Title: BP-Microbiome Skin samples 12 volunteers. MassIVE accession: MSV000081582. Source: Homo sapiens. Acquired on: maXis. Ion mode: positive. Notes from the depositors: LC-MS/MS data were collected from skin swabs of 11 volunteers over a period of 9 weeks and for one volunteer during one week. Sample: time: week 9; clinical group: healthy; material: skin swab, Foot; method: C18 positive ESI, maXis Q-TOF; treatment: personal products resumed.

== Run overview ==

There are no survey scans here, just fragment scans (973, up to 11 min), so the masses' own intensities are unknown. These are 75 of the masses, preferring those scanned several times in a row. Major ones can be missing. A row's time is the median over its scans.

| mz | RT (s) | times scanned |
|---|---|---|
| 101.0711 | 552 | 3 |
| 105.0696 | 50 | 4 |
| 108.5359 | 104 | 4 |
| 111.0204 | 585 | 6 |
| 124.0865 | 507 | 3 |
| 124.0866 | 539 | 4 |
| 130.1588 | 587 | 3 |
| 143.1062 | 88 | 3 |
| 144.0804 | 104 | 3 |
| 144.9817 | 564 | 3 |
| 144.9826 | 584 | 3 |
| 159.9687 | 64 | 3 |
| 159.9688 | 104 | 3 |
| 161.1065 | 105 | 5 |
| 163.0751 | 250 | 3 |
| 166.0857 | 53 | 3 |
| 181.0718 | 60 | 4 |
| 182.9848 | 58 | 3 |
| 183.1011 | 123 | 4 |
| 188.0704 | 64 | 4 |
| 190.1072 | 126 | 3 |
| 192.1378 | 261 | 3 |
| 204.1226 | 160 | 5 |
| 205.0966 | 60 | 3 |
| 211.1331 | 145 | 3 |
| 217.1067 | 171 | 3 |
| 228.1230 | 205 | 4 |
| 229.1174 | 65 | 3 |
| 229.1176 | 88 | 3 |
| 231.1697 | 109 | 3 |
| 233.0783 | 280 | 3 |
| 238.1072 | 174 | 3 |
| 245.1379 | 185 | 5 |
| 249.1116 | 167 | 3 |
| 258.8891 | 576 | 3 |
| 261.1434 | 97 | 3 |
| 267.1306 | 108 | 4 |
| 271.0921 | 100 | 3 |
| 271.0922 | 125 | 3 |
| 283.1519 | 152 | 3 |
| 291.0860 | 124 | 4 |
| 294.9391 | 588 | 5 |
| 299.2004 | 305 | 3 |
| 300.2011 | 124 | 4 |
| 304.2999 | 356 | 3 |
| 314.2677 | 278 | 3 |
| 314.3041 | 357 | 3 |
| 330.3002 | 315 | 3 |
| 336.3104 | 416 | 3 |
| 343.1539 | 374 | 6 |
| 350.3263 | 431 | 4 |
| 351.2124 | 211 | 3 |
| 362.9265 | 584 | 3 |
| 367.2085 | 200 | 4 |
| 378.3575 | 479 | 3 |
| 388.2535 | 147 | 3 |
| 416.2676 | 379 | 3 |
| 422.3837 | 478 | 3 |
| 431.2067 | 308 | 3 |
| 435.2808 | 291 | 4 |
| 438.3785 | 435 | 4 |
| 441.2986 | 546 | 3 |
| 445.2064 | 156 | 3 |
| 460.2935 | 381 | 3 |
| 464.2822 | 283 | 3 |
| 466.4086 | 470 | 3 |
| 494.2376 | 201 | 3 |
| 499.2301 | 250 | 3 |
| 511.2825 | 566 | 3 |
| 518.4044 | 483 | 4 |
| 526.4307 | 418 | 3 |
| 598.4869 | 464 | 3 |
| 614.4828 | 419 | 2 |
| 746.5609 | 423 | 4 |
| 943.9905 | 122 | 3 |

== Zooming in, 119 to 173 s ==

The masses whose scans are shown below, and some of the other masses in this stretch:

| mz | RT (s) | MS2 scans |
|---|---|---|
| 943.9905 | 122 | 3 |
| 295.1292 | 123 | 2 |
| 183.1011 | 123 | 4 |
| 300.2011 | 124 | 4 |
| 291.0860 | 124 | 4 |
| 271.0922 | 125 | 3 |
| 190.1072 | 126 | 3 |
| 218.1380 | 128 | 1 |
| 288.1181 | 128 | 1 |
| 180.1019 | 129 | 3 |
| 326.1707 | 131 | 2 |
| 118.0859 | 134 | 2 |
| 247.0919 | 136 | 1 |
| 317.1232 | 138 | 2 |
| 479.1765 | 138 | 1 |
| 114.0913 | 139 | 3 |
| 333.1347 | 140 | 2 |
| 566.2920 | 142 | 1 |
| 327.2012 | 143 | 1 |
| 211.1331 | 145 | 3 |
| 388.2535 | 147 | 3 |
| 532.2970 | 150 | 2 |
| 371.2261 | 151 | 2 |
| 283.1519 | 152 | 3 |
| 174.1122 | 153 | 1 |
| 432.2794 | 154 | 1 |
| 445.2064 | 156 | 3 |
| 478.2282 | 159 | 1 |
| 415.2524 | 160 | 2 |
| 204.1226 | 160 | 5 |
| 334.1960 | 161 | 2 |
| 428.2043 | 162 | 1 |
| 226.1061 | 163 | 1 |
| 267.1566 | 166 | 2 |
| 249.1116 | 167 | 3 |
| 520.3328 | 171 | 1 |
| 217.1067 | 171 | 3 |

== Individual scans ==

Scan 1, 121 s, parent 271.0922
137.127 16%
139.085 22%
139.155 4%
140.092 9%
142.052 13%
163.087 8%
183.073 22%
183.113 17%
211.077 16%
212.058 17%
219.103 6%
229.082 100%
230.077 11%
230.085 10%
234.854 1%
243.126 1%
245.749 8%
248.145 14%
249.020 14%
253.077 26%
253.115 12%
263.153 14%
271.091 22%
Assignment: Tentative formulas, best first: C11H15N2O6+ 0.21. Losses from the precursor: C2H2O to 229.082. Fragments with one fitting formula: 140.092 C5H10N5+.

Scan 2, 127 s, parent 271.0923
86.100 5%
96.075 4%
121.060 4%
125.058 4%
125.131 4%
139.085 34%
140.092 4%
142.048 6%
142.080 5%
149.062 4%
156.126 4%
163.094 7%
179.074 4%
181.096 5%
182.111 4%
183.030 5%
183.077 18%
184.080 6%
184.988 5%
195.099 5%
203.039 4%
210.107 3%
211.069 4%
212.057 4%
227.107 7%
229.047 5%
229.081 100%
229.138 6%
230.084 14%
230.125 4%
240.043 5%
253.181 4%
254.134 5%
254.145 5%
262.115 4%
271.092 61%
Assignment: Tentative composition C11H15N2O6+.
Assigned peaks: 121.060 C3H9N2O3+ | 139.085 C7H11N2O+ | 142.048 C6H8NO3+ | 181.096 C9H13N2O2+ | 183.030 C8H7O5+ | 183.077 C8H11N2O3+ | 229.047 C8H9N2O6+ | 229.081 C9H13N2O5+ | 271.092 C11H15N2O6+ precursor

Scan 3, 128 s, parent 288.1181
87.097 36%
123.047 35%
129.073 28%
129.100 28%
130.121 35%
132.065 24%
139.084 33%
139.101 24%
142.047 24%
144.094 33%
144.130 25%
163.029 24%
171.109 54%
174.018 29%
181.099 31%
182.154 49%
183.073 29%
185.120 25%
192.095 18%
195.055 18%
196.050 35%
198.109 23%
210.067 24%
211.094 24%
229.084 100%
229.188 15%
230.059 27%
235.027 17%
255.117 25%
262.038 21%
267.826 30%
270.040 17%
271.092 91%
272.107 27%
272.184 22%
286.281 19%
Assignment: Tentative composition C11H18N3O6+. Another ion of the same compound would help confirm this.

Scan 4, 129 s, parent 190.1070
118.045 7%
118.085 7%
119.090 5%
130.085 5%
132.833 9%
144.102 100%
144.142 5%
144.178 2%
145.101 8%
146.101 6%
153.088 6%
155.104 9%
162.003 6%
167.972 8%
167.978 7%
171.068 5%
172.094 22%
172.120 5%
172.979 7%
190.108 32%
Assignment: Ion formula C8H16NO4+; adduct and structure open. Class: Carboxylic acids and derivatives.
Assigned peaks: 118.085 C5H12NO2+ | 144.102 C7H14NO2+ | 190.108 C8H16NO4+ precursor

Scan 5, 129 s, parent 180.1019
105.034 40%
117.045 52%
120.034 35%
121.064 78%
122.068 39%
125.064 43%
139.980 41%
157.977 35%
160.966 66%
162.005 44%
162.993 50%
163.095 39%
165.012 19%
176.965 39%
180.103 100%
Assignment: Tentative composition C10H14NO2+. Much of the strong signal is not assigned to this ion.

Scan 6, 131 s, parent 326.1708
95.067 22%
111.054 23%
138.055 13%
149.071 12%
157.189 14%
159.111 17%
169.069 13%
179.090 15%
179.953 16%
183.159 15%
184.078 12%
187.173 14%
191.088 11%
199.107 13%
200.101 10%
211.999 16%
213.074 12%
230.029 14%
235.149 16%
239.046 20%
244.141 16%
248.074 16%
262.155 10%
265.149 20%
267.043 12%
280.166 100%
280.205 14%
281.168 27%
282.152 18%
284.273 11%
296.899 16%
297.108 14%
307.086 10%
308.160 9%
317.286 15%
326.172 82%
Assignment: Tentative composition C15H24N3O5+. This scan alone may not settle the call.

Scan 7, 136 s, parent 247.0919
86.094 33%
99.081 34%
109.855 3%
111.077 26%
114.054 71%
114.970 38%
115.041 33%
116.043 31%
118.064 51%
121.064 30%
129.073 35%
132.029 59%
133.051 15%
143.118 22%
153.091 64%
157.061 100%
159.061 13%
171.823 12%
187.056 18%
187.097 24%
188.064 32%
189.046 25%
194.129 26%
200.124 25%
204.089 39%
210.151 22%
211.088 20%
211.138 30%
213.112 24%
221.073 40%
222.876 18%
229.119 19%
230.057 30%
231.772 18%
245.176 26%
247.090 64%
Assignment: Tentative formulas, best first: C9H15N2O6+ 0.08.

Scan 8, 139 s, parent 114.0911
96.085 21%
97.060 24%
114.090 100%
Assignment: Tentative composition C6H12NO+. This scan alone may not settle the call.

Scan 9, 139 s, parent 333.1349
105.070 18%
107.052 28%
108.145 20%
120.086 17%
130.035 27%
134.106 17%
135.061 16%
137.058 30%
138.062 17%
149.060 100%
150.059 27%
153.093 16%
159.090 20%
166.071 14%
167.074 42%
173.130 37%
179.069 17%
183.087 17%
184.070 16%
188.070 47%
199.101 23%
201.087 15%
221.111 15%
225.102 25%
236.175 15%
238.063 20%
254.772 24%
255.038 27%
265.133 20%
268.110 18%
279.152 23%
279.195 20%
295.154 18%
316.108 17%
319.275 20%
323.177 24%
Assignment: Tentative composition C18H21O6+. This scan alone may not settle the call. Much of the strong signal is not assigned to this ion.

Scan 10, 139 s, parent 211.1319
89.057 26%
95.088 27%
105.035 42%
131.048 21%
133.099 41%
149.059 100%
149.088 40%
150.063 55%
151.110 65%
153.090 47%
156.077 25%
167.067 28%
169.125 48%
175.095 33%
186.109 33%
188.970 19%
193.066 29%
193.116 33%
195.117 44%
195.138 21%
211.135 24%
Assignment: Tentative composition C12H19O3+. Much of the strong signal is not assigned to this ion.

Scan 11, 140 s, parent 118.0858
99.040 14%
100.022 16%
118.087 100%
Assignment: Tentative composition C5H12NO2+. This scan alone may not settle the call.

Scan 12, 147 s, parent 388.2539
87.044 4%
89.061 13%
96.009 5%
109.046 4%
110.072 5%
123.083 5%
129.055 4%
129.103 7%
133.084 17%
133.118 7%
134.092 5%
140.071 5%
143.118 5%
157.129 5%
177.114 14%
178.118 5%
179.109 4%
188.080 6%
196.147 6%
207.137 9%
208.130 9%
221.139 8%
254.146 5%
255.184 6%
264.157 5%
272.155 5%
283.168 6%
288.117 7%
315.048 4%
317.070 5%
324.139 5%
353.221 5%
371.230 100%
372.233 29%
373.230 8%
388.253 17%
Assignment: [M+NH4]+ of C16H34O9, probably Octaethylene glycol, OCCOCCOCCOCCOCCOCCOCCOCCO. This scan alone may not settle the call.
Candidates for C16H34O9 [M+NH4]+, with the chance of each: Octaethylene glycol, OCCOCCOCCOCCOCCOCCOCCOCCO 78% | something else 22%
Assigned peaks: 87.044 C4H7O2+ | 129.055 C6H9O3+ | 207.137 C13H19O2+ | 371.230 C16H35O9+ | 388.253 C16H38NO9+ precursor

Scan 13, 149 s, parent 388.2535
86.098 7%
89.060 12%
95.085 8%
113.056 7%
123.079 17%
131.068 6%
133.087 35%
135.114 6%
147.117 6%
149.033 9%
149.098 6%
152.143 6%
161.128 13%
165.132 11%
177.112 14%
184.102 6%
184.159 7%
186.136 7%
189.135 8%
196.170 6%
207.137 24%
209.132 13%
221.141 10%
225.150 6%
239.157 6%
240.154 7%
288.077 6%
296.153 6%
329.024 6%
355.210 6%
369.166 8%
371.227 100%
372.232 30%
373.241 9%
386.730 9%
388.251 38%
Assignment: [M+NH4]+ of C16H34O9, probably Octaethylene glycol, OCCOCCOCCOCCOCCOCCOCCOCCO.
Candidates for C16H34O9 [M+NH4]+, with the chance of each: Octaethylene glycol, OCCOCCOCCOCCOCCOCCOCCOCCO 78% | something else 22%
Assigned peaks: 89.060 C4H9O2+ (piece *CCOCCO) | 95.085 C7H11+ | 133.087 C6H13O3+ (piece *CCOCCOCCO) | 147.117 C11H15+ | 152.143 C10H18N+ | 177.112 C8H17O4+ (piece *CCOCCOCCOCCO) | 196.170 C12H22NO+ | 207.137 C13H19O2+ | 209.132 C16H17+ | 371.227 C16H35O9+ | 388.251 C16H38NO9+ precursor

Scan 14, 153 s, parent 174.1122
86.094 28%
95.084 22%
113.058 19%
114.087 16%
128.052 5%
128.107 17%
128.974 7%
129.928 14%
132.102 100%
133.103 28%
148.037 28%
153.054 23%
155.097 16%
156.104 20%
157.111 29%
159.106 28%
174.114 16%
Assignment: Ion C8H16NO3+, likely [M+H]+ of C8H15NO3; structure open.

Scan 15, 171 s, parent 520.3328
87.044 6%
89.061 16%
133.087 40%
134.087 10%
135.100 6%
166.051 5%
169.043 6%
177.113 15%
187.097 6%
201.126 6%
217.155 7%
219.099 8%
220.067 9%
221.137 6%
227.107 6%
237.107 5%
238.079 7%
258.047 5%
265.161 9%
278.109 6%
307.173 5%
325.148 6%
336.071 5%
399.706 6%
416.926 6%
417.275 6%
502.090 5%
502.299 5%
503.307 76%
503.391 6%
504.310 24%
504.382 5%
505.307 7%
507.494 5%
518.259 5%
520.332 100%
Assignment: Best structure, with high confidence: undecaethylene glycol, OCCOCCOCCOCCOCCOCCOCCOCCOCCOCCOCCO (C22H46O12, [M+NH4]+).
Candidates for C22H46O12 [M+NH4]+, with the chance of each: undecaethylene glycol, OCCOCCOCCOCCOCCOCCOCCOCCOCCOCCOCCO 100% | something else 0%
Assigned peaks: 87.044 C4H7O2+ | 133.087 C6H13O3+ (piece *CCOCCOCCO) | 166.051 C8H8NO3+ | 177.113 C8H17O4+ (piece *CCOCCOCCOCCO) | 187.097 C9H15O4+ | 201.126 C14H17O+ | 221.137 C10H21O5+ (piece *CCOCCOCCOCCOCCO) | 227.107 C15H15O2+ | 258.047 C6H12NO10+ | 265.161 C19H21O+ | 503.307 C22H47O12+ | 520.332 C22H50NO12+ precursor

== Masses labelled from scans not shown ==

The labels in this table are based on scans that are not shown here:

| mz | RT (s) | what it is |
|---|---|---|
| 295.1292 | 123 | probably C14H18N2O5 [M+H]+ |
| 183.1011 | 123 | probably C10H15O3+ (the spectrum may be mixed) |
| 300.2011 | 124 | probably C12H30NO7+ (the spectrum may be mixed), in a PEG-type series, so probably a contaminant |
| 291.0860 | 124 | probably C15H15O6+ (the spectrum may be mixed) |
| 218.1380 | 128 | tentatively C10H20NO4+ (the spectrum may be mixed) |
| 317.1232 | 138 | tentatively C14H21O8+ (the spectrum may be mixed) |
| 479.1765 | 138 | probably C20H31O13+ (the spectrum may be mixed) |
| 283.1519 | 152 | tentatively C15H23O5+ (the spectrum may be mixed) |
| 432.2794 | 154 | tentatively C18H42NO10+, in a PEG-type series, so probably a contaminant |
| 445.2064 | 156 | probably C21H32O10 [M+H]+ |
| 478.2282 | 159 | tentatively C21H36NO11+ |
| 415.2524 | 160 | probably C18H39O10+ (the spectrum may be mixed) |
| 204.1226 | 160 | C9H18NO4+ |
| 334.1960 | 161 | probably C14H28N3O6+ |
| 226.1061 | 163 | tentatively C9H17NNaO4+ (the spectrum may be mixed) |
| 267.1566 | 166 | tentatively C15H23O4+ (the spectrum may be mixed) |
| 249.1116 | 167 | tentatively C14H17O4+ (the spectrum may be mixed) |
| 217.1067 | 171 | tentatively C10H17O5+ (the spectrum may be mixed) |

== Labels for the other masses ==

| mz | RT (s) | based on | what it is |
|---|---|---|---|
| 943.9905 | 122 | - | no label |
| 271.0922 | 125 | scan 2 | tentatively C11H15N2O6+ |
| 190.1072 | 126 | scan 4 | C8H16NO4+ |
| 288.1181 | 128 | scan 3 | tentatively C11H18N3O6+ |
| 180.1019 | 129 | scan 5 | tentatively C10H14NO2+ (the spectrum may be mixed) |
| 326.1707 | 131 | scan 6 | tentatively C15H24N3O5+ |
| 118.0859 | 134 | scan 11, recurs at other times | tentatively C5H12NO2+ (perhaps background, or a peak's tail) |
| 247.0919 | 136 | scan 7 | no label |
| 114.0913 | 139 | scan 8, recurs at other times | tentatively C6H12NO+ (perhaps background, or a peak's tail) |
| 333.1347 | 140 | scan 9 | tentatively C18H21O6+ (the spectrum may be mixed) |
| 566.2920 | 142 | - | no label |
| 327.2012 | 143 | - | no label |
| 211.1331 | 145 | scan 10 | tentatively C12H19O3+ (the spectrum may be mixed) |
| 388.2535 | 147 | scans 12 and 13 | likely Octaethylene glycol, C16H34O9 [M+NH4]+, usually a lab contaminant |
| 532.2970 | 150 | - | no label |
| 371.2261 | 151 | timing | probably [M+H]+ of the molecule that gives 388.2535 (likely Octaethylene glycol), usually a lab contaminant |
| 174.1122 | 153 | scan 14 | probably C8H15NO3 [M+H]+ |
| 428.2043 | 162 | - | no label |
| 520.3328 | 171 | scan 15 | undecaethylene glycol, C22H46O12 [M+NH4]+, usually a lab contaminant |

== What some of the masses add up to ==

- At 147 s, 2 masses probably come from one molecule, likely Octaethylene glycol (C16H34O9), usually a lab contaminant: 388.2535 [M+NH4]+ and 371.2261 [M+H]+.